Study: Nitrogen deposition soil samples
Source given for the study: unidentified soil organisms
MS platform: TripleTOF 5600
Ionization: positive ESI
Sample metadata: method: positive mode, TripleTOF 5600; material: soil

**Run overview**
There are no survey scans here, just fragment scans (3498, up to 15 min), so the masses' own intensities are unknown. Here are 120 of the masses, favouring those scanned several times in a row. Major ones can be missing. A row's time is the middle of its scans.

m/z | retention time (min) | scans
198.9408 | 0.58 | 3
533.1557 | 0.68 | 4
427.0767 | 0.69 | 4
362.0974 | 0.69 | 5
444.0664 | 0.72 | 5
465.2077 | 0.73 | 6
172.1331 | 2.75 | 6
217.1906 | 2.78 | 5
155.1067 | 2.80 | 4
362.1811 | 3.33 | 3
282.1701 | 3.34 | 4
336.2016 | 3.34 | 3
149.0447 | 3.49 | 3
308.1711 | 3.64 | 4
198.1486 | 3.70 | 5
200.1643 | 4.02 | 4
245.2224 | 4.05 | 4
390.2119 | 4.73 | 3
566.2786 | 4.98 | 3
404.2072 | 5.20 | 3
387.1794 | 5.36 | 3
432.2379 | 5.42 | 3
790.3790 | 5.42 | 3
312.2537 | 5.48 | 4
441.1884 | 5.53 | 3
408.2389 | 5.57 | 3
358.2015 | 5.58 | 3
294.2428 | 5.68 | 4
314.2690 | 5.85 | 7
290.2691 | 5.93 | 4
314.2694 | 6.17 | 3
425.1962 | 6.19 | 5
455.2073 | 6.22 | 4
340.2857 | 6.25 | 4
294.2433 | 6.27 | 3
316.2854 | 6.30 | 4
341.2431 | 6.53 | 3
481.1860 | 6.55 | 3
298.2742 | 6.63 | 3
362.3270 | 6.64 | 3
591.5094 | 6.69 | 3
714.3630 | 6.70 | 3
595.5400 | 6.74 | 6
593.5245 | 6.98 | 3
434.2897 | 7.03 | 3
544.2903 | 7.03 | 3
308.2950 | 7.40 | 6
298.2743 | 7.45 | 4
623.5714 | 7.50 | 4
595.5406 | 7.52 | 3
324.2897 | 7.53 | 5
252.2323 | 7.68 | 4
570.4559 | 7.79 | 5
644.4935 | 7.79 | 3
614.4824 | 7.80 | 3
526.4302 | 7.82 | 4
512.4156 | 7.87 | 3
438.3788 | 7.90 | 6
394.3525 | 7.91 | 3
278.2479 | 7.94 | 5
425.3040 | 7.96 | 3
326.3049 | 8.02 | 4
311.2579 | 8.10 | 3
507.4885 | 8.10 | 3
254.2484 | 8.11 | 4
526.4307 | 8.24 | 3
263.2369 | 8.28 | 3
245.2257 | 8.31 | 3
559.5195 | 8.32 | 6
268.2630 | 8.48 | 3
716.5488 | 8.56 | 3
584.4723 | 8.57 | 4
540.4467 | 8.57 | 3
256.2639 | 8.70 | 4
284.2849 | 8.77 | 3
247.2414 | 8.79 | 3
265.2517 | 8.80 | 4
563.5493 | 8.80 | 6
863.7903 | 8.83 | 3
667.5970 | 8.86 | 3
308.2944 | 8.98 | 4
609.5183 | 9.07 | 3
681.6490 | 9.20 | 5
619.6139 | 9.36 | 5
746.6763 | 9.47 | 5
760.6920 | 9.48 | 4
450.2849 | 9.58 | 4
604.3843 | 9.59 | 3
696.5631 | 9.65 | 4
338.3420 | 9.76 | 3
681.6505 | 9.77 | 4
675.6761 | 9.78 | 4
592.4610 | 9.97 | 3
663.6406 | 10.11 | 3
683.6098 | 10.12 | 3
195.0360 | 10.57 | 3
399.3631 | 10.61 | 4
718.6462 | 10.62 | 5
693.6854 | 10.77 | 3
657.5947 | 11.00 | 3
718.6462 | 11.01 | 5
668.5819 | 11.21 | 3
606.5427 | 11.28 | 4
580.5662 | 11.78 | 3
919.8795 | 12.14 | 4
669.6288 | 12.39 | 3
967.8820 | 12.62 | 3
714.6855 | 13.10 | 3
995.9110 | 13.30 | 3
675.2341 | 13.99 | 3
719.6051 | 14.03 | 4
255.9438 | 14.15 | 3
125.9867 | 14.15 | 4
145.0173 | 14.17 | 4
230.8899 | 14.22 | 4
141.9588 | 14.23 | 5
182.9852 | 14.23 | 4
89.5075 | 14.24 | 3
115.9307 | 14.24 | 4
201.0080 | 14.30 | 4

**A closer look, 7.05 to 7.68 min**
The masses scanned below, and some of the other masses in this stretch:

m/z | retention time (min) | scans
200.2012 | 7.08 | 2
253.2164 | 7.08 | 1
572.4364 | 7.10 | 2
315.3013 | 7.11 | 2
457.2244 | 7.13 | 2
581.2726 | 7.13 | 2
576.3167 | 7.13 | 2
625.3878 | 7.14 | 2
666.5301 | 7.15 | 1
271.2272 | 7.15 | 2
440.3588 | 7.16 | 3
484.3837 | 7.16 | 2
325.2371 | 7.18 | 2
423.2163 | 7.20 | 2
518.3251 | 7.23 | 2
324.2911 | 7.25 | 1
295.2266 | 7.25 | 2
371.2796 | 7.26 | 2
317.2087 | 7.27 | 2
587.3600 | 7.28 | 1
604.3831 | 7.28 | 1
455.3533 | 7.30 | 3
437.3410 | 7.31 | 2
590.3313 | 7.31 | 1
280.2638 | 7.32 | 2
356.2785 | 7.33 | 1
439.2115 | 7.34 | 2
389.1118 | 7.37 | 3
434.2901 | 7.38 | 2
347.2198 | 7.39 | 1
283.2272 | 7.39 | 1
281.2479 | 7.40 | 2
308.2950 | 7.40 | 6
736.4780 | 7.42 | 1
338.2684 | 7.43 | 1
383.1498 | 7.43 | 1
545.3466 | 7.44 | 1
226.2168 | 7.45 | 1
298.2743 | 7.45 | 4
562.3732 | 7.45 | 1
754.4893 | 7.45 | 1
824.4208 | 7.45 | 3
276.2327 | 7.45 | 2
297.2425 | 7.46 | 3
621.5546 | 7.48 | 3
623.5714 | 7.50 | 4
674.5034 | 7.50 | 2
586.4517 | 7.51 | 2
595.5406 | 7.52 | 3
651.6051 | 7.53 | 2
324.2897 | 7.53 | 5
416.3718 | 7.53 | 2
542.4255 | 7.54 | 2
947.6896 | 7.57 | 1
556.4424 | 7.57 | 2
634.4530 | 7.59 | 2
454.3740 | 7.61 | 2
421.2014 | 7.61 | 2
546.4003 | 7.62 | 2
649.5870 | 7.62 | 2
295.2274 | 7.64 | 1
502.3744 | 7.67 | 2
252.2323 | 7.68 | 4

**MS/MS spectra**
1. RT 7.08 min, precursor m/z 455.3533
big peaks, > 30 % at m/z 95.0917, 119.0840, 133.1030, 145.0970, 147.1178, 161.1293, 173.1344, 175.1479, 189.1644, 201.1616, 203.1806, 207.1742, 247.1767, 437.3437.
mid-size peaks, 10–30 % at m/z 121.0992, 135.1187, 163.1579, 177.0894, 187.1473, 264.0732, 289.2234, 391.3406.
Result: Composition C30H47O3+; not identified further.

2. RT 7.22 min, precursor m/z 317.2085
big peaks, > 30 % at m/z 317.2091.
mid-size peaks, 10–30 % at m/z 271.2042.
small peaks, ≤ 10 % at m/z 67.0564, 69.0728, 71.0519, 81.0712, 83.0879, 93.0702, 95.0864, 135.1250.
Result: Composition C18H30NaO3+; not identified further. This ion alone may not settle the call. Confidence 0.98.
Peak formulas, by exact mass: 317.2091 = C18H30NaO3+ precursor; 271.2042 = C17H28NaO+ (CH2O2 lost); 95.0864 = C7H11+; 93.0702 = C7H9+; 81.0712 = C6H9+

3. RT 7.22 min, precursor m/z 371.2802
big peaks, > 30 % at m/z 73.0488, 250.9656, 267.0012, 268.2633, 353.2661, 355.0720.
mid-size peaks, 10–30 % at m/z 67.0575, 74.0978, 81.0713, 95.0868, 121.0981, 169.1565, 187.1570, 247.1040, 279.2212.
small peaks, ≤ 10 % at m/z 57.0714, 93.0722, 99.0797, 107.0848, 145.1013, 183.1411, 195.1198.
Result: Tentative composition C21H39O5+. This ion alone may not settle the call. Some main peaks are unassigned, so the spectrum may be mixed.

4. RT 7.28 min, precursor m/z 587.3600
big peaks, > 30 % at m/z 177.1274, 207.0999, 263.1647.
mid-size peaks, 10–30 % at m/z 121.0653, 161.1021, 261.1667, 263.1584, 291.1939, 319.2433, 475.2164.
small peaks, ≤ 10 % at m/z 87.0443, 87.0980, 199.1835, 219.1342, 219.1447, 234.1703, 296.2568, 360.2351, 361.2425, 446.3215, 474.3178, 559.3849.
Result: Tentatively Cc1cc(CCC(=O)OCCOCCOCCOC(=O)CCc2cc(C)c(O)c(C(C)(C)C)c2)cc(C(C)(C)C)c1O (C34H50O8, [M+H]+). Confidence 0.68.
Candidates for C34H50O8 [M+H]+, with the chance of each: Cc1cc(CCC(=O)OCCOCCOCCOC(=O)CCc2cc(C)c(O)c(C(C)(C)C)c2)cc(C(C)(C)C)c1O 0.68; something else 0.32
Peak formulas, by exact mass: 319.2433 = C24H31+; 291.1939 = C18H27O3+; 263.1647 = C16H23O3+; 261.1667 = C20H21+; 207.0999 = C12H15O3+; 177.1274 = C12H17O+; 121.0653 = C8H9O+; 87.0443 = C4H7O2+

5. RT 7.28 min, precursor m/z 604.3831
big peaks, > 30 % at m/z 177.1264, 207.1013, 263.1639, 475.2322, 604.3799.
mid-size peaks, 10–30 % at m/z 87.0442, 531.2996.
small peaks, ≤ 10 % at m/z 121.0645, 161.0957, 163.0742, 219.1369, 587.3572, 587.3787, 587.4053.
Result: Appears at about the same time as scan 4, and the two masses fit one molecule, C34H50O8, as [M+H]+ there and [M+NH4]+ here. Cc1cc(CCC(=O)OCCOCCOCCOC(=O)CCc2cc(C)c(O)c(C(C)(C)C)c2)cc(C(C)(C)C)c1O or a close isomer (C34H50O8, [M+NH4]+). Confidence 0.96.
Candidates for C34H50O8 [M+NH4]+, with the chance of each: Cc1cc(CCC(=O)OCCOCCOCCOC(=O)CCc2cc(C)c(O)c(C(C)(C)C)c2)cc(C(C)(C)C)c1O 0.40; Cc1cc(O)c(C(C)(C)C)cc1CCC(=O)OCCOCCOCCOC(=O)CCc1cc(C(C)(C)C)c(O)cc1C 0.05; something else 0.55
Peak formulas, by exact mass: 604.3799 = C34H54NO8+ precursor; 587.3572 = C34H51O8+ (NH3 lost); 531.2996 = C30H43O8+ (C4H11N lost); 475.2322 = C26H35O8+; 263.1639 = C16H23O3+; 219.1369 = C14H19O2+; 207.1013 = C12H15O3+; 177.1264 = C12H17O+; 163.0742 = C10H11O2+; 161.0957 = C11H13O+; 121.0645 = C8H9O+; 87.0442 = C4H7O2+

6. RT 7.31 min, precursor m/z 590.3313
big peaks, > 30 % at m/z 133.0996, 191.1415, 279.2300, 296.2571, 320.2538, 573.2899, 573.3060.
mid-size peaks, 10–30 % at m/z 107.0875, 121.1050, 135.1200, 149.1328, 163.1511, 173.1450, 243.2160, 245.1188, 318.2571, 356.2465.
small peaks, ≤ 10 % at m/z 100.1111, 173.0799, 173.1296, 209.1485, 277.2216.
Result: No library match. No formula scored well. Mass differences fit NH3 to 573.3060. By mass alone: 149.1328 C11H17+, 100.1111 C6H14N+.

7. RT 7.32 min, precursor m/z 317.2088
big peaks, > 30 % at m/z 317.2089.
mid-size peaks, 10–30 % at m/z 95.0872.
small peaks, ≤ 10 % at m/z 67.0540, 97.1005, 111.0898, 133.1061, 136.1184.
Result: Composition C18H30NaO3+; not identified further. This ion alone may not settle the call. Confidence 0.98.
Peak formulas, by exact mass: 317.2089 = C18H30NaO3+ precursor; 97.1005 = C7H13+; 95.0872 = C7H11+; 67.0540 = C5H7+

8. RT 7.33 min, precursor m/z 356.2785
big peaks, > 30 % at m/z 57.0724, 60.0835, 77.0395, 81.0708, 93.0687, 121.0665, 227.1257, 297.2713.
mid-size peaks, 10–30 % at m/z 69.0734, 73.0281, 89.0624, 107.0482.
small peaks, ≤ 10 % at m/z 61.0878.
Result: Tentative composition C20H38NO4+.

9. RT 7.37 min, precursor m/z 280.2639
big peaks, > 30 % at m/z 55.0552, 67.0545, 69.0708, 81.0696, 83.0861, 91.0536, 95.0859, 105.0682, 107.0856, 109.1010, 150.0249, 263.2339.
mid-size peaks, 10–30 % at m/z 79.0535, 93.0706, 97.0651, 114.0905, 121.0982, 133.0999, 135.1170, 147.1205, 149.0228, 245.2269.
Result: Composition C18H34NO+; not identified further. Confidence 1.00. Class: Fatty Acyls.
Peak formulas, by exact mass: 245.2269 = C18H29+ (H2O + NH3 lost); 135.1170 = C10H15+; 133.0999 = C10H13+; 114.0905 = C6H12NO+; 109.1010 = C8H13+; 107.0856 = C8H11+; 97.0651 = C6H9O+; 95.0859 = C7H11+; 93.0706 = C7H9+; 91.0536 = C7H7+; 83.0861 = C6H11+; 81.0696 = C6H9+; 79.0535 = C6H7+; 69.0708 = C5H9+; 67.0545 = C5H7+; 55.0552 = C4H7+

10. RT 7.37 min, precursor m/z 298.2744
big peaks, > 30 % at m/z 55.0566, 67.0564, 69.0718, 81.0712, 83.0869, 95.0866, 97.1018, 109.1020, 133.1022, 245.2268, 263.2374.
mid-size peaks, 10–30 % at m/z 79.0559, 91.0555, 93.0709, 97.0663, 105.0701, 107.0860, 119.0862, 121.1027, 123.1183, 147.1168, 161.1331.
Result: Composition C18H36NO2+; not identified further. Confidence 1.00.
Peak formulas, by exact mass: 263.2374 = C18H31O+ (H2O + NH3 lost); 245.2268 = C18H29+ (2 H2O + NH3 lost); 161.1331 = C12H17+; 147.1168 = C11H15+; 133.1022 = C10H13+; 123.1183 = C9H15+; 121.1027 = C9H13+; 119.0862 = C9H11+; 109.1020 = C8H13+; 107.0860 = C8H11+; 105.0701 = C8H9+; 97.1018 = C7H13+; 97.0663 = C6H9O+; 95.0866 = C7H11+; 93.0709 = C7H9+; 91.0555 = C7H7+; 83.0869 = C6H11+; 81.0712 = C6H9+; 79.0559 = C6H7+

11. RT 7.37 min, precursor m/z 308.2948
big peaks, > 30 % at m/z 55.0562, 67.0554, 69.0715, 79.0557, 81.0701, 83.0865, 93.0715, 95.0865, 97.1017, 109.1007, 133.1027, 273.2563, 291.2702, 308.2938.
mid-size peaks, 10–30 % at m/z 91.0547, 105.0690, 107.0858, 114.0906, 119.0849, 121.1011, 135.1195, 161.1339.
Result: Composition C20H38NO+; not identified further. Confidence 1.00.
Peak formulas, by exact mass: 308.2938 = C20H38NO+ precursor; 291.2702 = C20H35O+ (NH3 lost); 273.2563 = C20H33+ (H2O + NH3 lost); 161.1339 = C12H17+; 133.1027 = C10H13+; 121.1011 = C9H13+; 119.0849 = C9H11+; 114.0906 = C6H12NO+; 109.1007 = C8H13+; 107.0858 = C8H11+; 105.0690 = C8H9+; 97.1017 = C7H13+; 95.0865 = C7H11+; 93.0715 = C7H9+; 91.0547 = C7H7+; 83.0865 = C6H11+; 81.0701 = C6H9+; 79.0557 = C6H7+; 69.0715 = C5H9+; 67.0554 = C5H7+

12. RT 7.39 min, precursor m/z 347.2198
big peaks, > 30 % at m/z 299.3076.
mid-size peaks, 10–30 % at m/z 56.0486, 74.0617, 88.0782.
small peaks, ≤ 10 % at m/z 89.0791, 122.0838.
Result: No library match. No formula scored well. By mass alone: 74.0617 C3H8NO+, 56.0486 C3H6N+.

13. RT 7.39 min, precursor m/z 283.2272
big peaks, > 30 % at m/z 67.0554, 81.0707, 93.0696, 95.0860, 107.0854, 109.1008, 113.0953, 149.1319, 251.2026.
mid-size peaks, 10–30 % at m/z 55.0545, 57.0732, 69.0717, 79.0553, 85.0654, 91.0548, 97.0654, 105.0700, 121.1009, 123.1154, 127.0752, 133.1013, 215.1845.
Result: Composition C17H31O3+; not identified further. Confidence 0.98.
Peak formulas, by exact mass: 251.2026 = C16H27O2+ (CH4O lost); 149.1319 = C11H17+; 133.1013 = C10H13+; 127.0752 = C7H11O2+; 123.1154 = C9H15+; 121.1009 = C9H13+; 113.0953 = C7H13O+; 109.1008 = C8H13+; 107.0854 = C8H11+; 105.0700 = C8H9+; 97.0654 = C6H9O+; 95.0860 = C7H11+; 93.0696 = C7H9+; 91.0548 = C7H7+; 85.0654 = C5H9O+; 81.0707 = C6H9+; 79.0553 = C6H7+; 67.0554 = C5H7+; 55.0545 = C4H7+

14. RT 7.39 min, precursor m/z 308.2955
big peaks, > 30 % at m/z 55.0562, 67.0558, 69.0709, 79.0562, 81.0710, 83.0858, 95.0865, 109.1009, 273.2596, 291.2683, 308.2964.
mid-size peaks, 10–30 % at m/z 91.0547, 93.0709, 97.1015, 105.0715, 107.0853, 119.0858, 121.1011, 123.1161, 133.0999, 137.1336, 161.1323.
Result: Composition C20H38NO+; not identified further. Confidence 0.99.
Peak formulas, by exact mass: 308.2964 = C20H38NO+ precursor; 291.2683 = C20H35O+ (NH3 lost); 273.2596 = C20H33+ (H2O + NH3 lost); 161.1323 = C12H17+; 137.1336 = C10H17+; 133.0999 = C10H13+; 123.1161 = C9H15+; 121.1011 = C9H13+; 119.0858 = C9H11+; 109.1009 = C8H13+; 107.0853 = C8H11+; 105.0715 = C8H9+; 97.1015 = C7H13+; 95.0865 = C7H11+; 93.0709 = C7H9+; 91.0547 = C7H7+; 83.0858 = C6H11+; 81.0710 = C6H9+; 69.0709 = C5H9+; 67.0558 = C5H7+

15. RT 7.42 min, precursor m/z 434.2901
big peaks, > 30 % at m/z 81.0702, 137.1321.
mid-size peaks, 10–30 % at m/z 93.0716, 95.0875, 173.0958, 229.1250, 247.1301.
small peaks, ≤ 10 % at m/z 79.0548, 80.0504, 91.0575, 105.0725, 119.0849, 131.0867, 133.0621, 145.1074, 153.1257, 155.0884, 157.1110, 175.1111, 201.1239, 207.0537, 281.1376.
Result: Tentative composition C25H40NO5+. Confidence 0.68.
Candidates for C25H36O5 [M+NH4]+, with the chance of each: manoalide, CC(=CCCC1=CCC(C2=CC(=O)OC2O)OC1O)CCC1=C(C)CCCC1(C)C 0.26; something else 0.74
Peak formulas, by exact mass: 281.1376 = C15H21O5+; 229.1250 = C15H17O2+; 175.1111 = C12H15O+; 173.0958 = C12H13O+; 137.1321 = C10H17+; 131.0867 = C10H11+; 119.0849 = C9H11+; 93.0716 = C7H9+; 81.0702 = C6H9+; 79.0548 = C6H7+

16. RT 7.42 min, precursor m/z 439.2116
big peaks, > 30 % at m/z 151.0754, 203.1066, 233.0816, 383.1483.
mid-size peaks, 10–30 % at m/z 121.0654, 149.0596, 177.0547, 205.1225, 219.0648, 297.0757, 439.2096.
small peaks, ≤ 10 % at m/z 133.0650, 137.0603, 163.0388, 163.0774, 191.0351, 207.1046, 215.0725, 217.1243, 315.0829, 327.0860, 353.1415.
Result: Ion C26H31O6+, likely [M+H]+ of C26H30O6; structure open. Confidence 0.98.
Peak formulas, by exact mass: 439.2096 = C26H31O6+ precursor; 383.1483 = C22H23O6+ (C4H8 lost); 353.1415 = C21H21O5+ (C5H10O lost); 327.0860 = C18H15O6+; 297.0757 = C17H13O5+; 233.0816 = C13H13O4+; 219.0648 = C12H11O4+; 215.0725 = C13H11O3+; 205.1225 = C13H17O2+; 203.1066 = C13H15O2+; 191.0351 = C10H7O4+; 177.0547 = C10H9O3+; 163.0388 = C9H7O3+; 151.0754 = C9H11O2+; 149.0596 = C9H9O2+; 137.0603 = C8H9O2+; 133.0650 = C9H9O+; 121.0654 = C8H9O+

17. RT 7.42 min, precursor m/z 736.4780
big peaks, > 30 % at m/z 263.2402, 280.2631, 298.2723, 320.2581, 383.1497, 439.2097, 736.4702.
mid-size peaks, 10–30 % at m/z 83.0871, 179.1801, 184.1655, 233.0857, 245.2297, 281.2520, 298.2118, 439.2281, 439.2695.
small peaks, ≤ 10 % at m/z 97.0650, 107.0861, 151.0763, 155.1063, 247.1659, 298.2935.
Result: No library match. No formula scored well. By mass alone: 107.0861 C8H11+, 83.0871 C6H11+.

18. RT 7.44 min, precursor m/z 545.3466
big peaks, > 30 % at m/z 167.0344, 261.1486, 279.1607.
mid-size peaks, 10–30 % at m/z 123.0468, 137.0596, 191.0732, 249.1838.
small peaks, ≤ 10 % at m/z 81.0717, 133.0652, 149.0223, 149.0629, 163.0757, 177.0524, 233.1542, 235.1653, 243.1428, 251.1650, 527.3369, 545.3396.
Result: Ion C32H49O7+, likely [M+H]+ of C32H48O7; structure open. Confidence 0.98.
Peak formulas, by exact mass: 527.3369 = C32H47O6+ (H2O lost); 279.1607 = C16H23O4+; 261.1486 = C16H21O3+; 251.1650 = C15H23O3+; 249.1838 = C16H25O2+; 233.1542 = C15H21O2+; 167.0344 = C8H7O4+; 163.0757 = C10H11O2+; 149.0223 = C8H5O3+; 137.0596 = C8H9O2+

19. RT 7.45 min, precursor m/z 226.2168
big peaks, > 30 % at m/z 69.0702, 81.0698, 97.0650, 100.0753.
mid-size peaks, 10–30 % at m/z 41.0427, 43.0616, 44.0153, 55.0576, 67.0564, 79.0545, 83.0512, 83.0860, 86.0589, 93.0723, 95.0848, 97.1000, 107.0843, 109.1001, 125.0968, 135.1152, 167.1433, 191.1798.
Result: Composition C14H28NO+; not identified further. Possibly formed in the source. Confidence 1.00.
Peak formulas, by exact mass: 191.1798 = C14H23+ (H2O + NH3 lost); 167.1433 = C11H19O+ (C3H9N lost); 125.0968 = C8H13O+; 109.1001 = C8H13+; 107.0843 = C8H11+; 100.0753 = C5H10NO+; 97.1000 = C7H13+; 97.0650 = C6H9O+; 95.0848 = C7H11+; 86.0589 = C4H8NO+; 83.0860 = C6H11+; 81.0698 = C6H9+; 79.0545 = C6H7+; 69.0702 = C5H9+

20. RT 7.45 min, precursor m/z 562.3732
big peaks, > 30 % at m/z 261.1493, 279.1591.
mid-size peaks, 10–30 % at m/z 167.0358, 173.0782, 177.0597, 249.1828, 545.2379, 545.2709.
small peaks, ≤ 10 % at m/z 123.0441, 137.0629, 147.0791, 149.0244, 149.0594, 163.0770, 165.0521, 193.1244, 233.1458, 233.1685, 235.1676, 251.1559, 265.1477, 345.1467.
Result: Comes out with scan 18, and the two masses fit one molecule, C32H48O7, as [M+H]+ there and [M+NH4]+ here. That would make the ion C32H52NO7+.
Peak formulas, by exact mass: 279.1591 = C16H23O4+; 261.1493 = C16H21O3+; 249.1828 = C16H25O2+; 235.1676 = C15H23O2+; 193.1244 = C12H17O2+; 163.0770 = C10H11O2+; 149.0594 = C9H9O2+; 149.0244 = C8H5O3+; 123.0441 = C7H7O2+

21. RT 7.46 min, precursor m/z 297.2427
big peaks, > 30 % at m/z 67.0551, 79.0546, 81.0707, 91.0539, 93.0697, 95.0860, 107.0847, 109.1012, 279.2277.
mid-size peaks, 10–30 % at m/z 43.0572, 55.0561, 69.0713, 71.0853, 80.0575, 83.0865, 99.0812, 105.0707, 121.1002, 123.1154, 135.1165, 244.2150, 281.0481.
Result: Composition C18H33O3+; not identified further. Confidence 0.99.
Peak formulas, by exact mass: 135.1165 = C10H15+; 123.1154 = C9H15+; 121.1002 = C9H13+; 109.1012 = C8H13+; 107.0847 = C8H11+; 105.0707 = C8H9+; 99.0812 = C6H11O+; 95.0860 = C7H11+; 93.0697 = C7H9+; 91.0539 = C7H7+; 83.0865 = C6H11+; 81.0707 = C6H9+; 79.0546 = C6H7+; 71.0853 = C5H11+; 69.0713 = C5H9+; 67.0551 = C5H7+

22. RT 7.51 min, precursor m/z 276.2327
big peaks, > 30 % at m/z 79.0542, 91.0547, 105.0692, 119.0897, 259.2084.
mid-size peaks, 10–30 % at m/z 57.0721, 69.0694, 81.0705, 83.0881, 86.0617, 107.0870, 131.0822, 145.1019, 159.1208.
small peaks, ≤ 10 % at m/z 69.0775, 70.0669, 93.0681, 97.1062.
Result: Ion C18H30NO+, likely [M+H]+ of C18H29NO; structure open. Confidence 0.93.
Candidates for C18H29NO [M+H]+, with the chance of each: Cc1ccc(CCCCCCCCCCC(N)=O)cc1 (in silico) 0.21; something else 0.79
Peak formulas, by exact mass: 259.2084 = C18H27O+ (NH3 lost); 145.1019 = C11H13+; 107.0870 = C8H11+; 105.0692 = C8H9+; 91.0547 = C7H7+; 86.0617 = C4H8NO+; 81.0705 = C6H9+; 79.0542 = C6H7+; 69.0694 = C5H9+

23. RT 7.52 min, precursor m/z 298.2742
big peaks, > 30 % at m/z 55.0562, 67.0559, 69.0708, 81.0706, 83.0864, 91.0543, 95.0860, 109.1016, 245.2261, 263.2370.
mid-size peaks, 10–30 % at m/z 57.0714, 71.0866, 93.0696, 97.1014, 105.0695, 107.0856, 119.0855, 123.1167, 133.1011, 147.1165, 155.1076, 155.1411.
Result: Composition C18H36NO2+; not identified further. Confidence 1.00.
Peak formulas, by exact mass: 263.2370 = C18H31O+ (H2O + NH3 lost); 245.2261 = C18H29+ (2 H2O + NH3 lost); 155.1076 = C9H15O2+; 147.1165 = C11H15+; 133.1011 = C10H13+; 123.1167 = C9H15+; 119.0855 = C9H11+; 109.1016 = C8H13+; 107.0856 = C8H11+; 105.0695 = C8H9+; 97.1014 = C7H13+; 95.0860 = C7H11+; 93.0696 = C7H9+; 91.0543 = C7H7+; 83.0864 = C6H11+; 81.0706 = C6H9+; 71.0866 = C5H11+; 69.0708 = C5H9+; 67.0559 = C5H7+; 57.0714 = C4H9+

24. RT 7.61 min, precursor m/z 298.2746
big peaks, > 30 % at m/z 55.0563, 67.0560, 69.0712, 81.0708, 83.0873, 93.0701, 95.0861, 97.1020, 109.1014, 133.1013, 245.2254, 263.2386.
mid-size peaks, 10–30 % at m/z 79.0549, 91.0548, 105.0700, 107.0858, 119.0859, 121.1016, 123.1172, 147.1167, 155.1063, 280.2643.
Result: Composition C18H36NO2+; not identified further. Confidence 1.00.
Peak formulas, by exact mass: 280.2643 = C18H34NO+ (H2O lost); 263.2386 = C18H31O+ (H2O + NH3 lost); 245.2254 = C18H29+ (2 H2O + NH3 lost); 155.1063 = C9H15O2+; 147.1167 = C11H15+; 133.1013 = C10H13+; 123.1172 = C9H15+; 121.1016 = C9H13+; 119.0859 = C9H11+; 109.1014 = C8H13+; 107.0858 = C8H11+; 105.0700 = C8H9+; 97.1020 = C7H13+; 95.0861 = C7H11+; 93.0701 = C7H9+; 91.0548 = C7H7+; 81.0708 = C6H9+; 79.0549 = C6H7+; 69.0712 = C5H9+

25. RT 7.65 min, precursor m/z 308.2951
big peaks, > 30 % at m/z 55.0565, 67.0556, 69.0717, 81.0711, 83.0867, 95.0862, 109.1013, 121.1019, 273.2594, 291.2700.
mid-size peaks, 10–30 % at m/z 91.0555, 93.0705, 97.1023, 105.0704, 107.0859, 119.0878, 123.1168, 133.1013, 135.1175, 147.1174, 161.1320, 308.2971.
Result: Composition C20H38NO+; not identified further. Confidence 1.00.
Peak formulas, by exact mass: 308.2971 = C20H38NO+ precursor; 291.2700 = C20H35O+ (NH3 lost); 273.2594 = C20H33+ (H2O + NH3 lost); 161.1320 = C12H17+; 147.1174 = C11H15+; 135.1175 = C10H15+; 133.1013 = C10H13+; 123.1168 = C9H15+; 121.1019 = C9H13+; 109.1013 = C8H13+; 107.0859 = C8H11+; 105.0704 = C8H9+; 97.1023 = C7H13+; 95.0862 = C7H11+; 93.0705 = C7H9+; 91.0555 = C7H7+; 83.0867 = C6H11+; 81.0711 = C6H9+; 67.0556 = C5H7+

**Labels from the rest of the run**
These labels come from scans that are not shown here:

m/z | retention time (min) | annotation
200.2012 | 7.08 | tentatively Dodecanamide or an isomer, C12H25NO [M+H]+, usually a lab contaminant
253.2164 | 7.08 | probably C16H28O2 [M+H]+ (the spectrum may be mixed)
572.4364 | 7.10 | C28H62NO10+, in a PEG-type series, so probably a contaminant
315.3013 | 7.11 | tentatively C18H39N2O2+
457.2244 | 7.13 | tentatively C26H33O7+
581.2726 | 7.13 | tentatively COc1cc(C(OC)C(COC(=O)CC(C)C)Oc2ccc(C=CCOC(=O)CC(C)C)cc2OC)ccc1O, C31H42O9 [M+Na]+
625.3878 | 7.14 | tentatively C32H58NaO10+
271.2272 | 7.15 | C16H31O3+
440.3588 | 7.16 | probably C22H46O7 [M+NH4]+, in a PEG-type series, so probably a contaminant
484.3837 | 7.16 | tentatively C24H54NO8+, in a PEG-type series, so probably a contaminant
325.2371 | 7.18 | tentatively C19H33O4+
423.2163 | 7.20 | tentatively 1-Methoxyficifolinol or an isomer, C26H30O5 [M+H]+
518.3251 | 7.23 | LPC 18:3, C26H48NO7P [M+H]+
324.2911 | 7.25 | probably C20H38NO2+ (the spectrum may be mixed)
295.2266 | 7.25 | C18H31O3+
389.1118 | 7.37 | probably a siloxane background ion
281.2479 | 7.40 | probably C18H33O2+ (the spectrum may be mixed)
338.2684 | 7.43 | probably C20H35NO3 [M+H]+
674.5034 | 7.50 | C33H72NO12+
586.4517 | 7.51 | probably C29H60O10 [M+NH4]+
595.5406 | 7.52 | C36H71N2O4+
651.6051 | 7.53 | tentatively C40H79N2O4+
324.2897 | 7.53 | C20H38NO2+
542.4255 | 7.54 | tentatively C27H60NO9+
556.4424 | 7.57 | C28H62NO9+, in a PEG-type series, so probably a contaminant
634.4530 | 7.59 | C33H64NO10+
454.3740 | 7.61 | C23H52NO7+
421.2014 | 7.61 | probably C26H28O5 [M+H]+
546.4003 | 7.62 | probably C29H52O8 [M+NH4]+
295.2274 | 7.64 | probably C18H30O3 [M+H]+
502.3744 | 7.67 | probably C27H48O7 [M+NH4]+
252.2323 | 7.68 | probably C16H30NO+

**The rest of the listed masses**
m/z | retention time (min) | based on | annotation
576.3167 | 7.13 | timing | probably [M+NH4]+ of the molecule that gives 581.2726 (C31H42O9)
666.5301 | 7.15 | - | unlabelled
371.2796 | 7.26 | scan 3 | tentatively C21H39O5+ (the spectrum may be mixed)
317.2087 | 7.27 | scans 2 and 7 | probably C18H30NaO3+
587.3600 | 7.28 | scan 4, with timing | probably [M+H]+ of the molecule that gives 604.3831 (C34H50O8), usually a lab contaminant
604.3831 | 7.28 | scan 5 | Cc1cc(CCC(=O)OCCOCCOCCOC(=O)CCc2cc(C)c(O)c(C(C)(C)C)c2)cc(C(C)(C)C)c1O or an isomer, C34H50O8 [M+NH4]+, usually a lab contaminant
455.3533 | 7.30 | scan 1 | probably C30H47O3+
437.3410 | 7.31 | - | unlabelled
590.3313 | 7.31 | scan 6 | unlabelled
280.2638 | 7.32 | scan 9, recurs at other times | C18H34NO+ (perhaps background, or a peak's tail)
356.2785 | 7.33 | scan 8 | tentatively C20H38NO4+
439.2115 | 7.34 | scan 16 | probably C26H30O6 [M+H]+
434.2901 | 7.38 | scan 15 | tentatively C25H40NO5+
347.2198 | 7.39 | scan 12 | unlabelled
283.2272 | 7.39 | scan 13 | C17H31O3+
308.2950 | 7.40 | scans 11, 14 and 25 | C20H38NO+
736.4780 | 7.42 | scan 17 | unlabelled
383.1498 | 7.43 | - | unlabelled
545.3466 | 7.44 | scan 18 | probably C32H48O7 [M+H]+
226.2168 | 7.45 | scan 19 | C14H28NO+
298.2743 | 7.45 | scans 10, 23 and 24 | C18H36NO2+
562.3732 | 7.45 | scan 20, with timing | probably [M+NH4]+ of the molecule that gives 545.3466 (C32H48O7)
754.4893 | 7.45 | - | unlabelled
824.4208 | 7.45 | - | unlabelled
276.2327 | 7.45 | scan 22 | probably C18H29NO [M+H]+
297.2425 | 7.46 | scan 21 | C18H33O3+
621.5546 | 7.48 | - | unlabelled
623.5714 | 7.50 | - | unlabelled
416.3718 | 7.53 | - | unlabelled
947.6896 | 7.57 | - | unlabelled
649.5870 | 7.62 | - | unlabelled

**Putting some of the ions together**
- At 7.13 min, 2 masses probably come from one molecule, tentatively COc1cc(C(OC)C(COC(=O)CC(C)C)Oc2ccc(C=CCOC(=O)CC(C)C)cc2OC)ccc1O (C31H42O9): 581.2726 [M+Na]+ and 576.3167 [M+NH4]+.
- At 7.28 min, 2 masses probably come from one molecule, Cc1cc(CCC(=O)OCCOCCOCCOC(=O)CCc2cc(C)c(O)c(C(C)(C)C)c2)cc(C(C)(C)C)c1O or an isomer (C34H50O8), usually a lab contaminant: 604.3831 [M+NH4]+ and 587.3600 [M+H]+.
- At 7.44 min, 2 masses probably come from one molecule, C32H48O7: 545.3466 [M+H]+ and 562.3732 [M+NH4]+.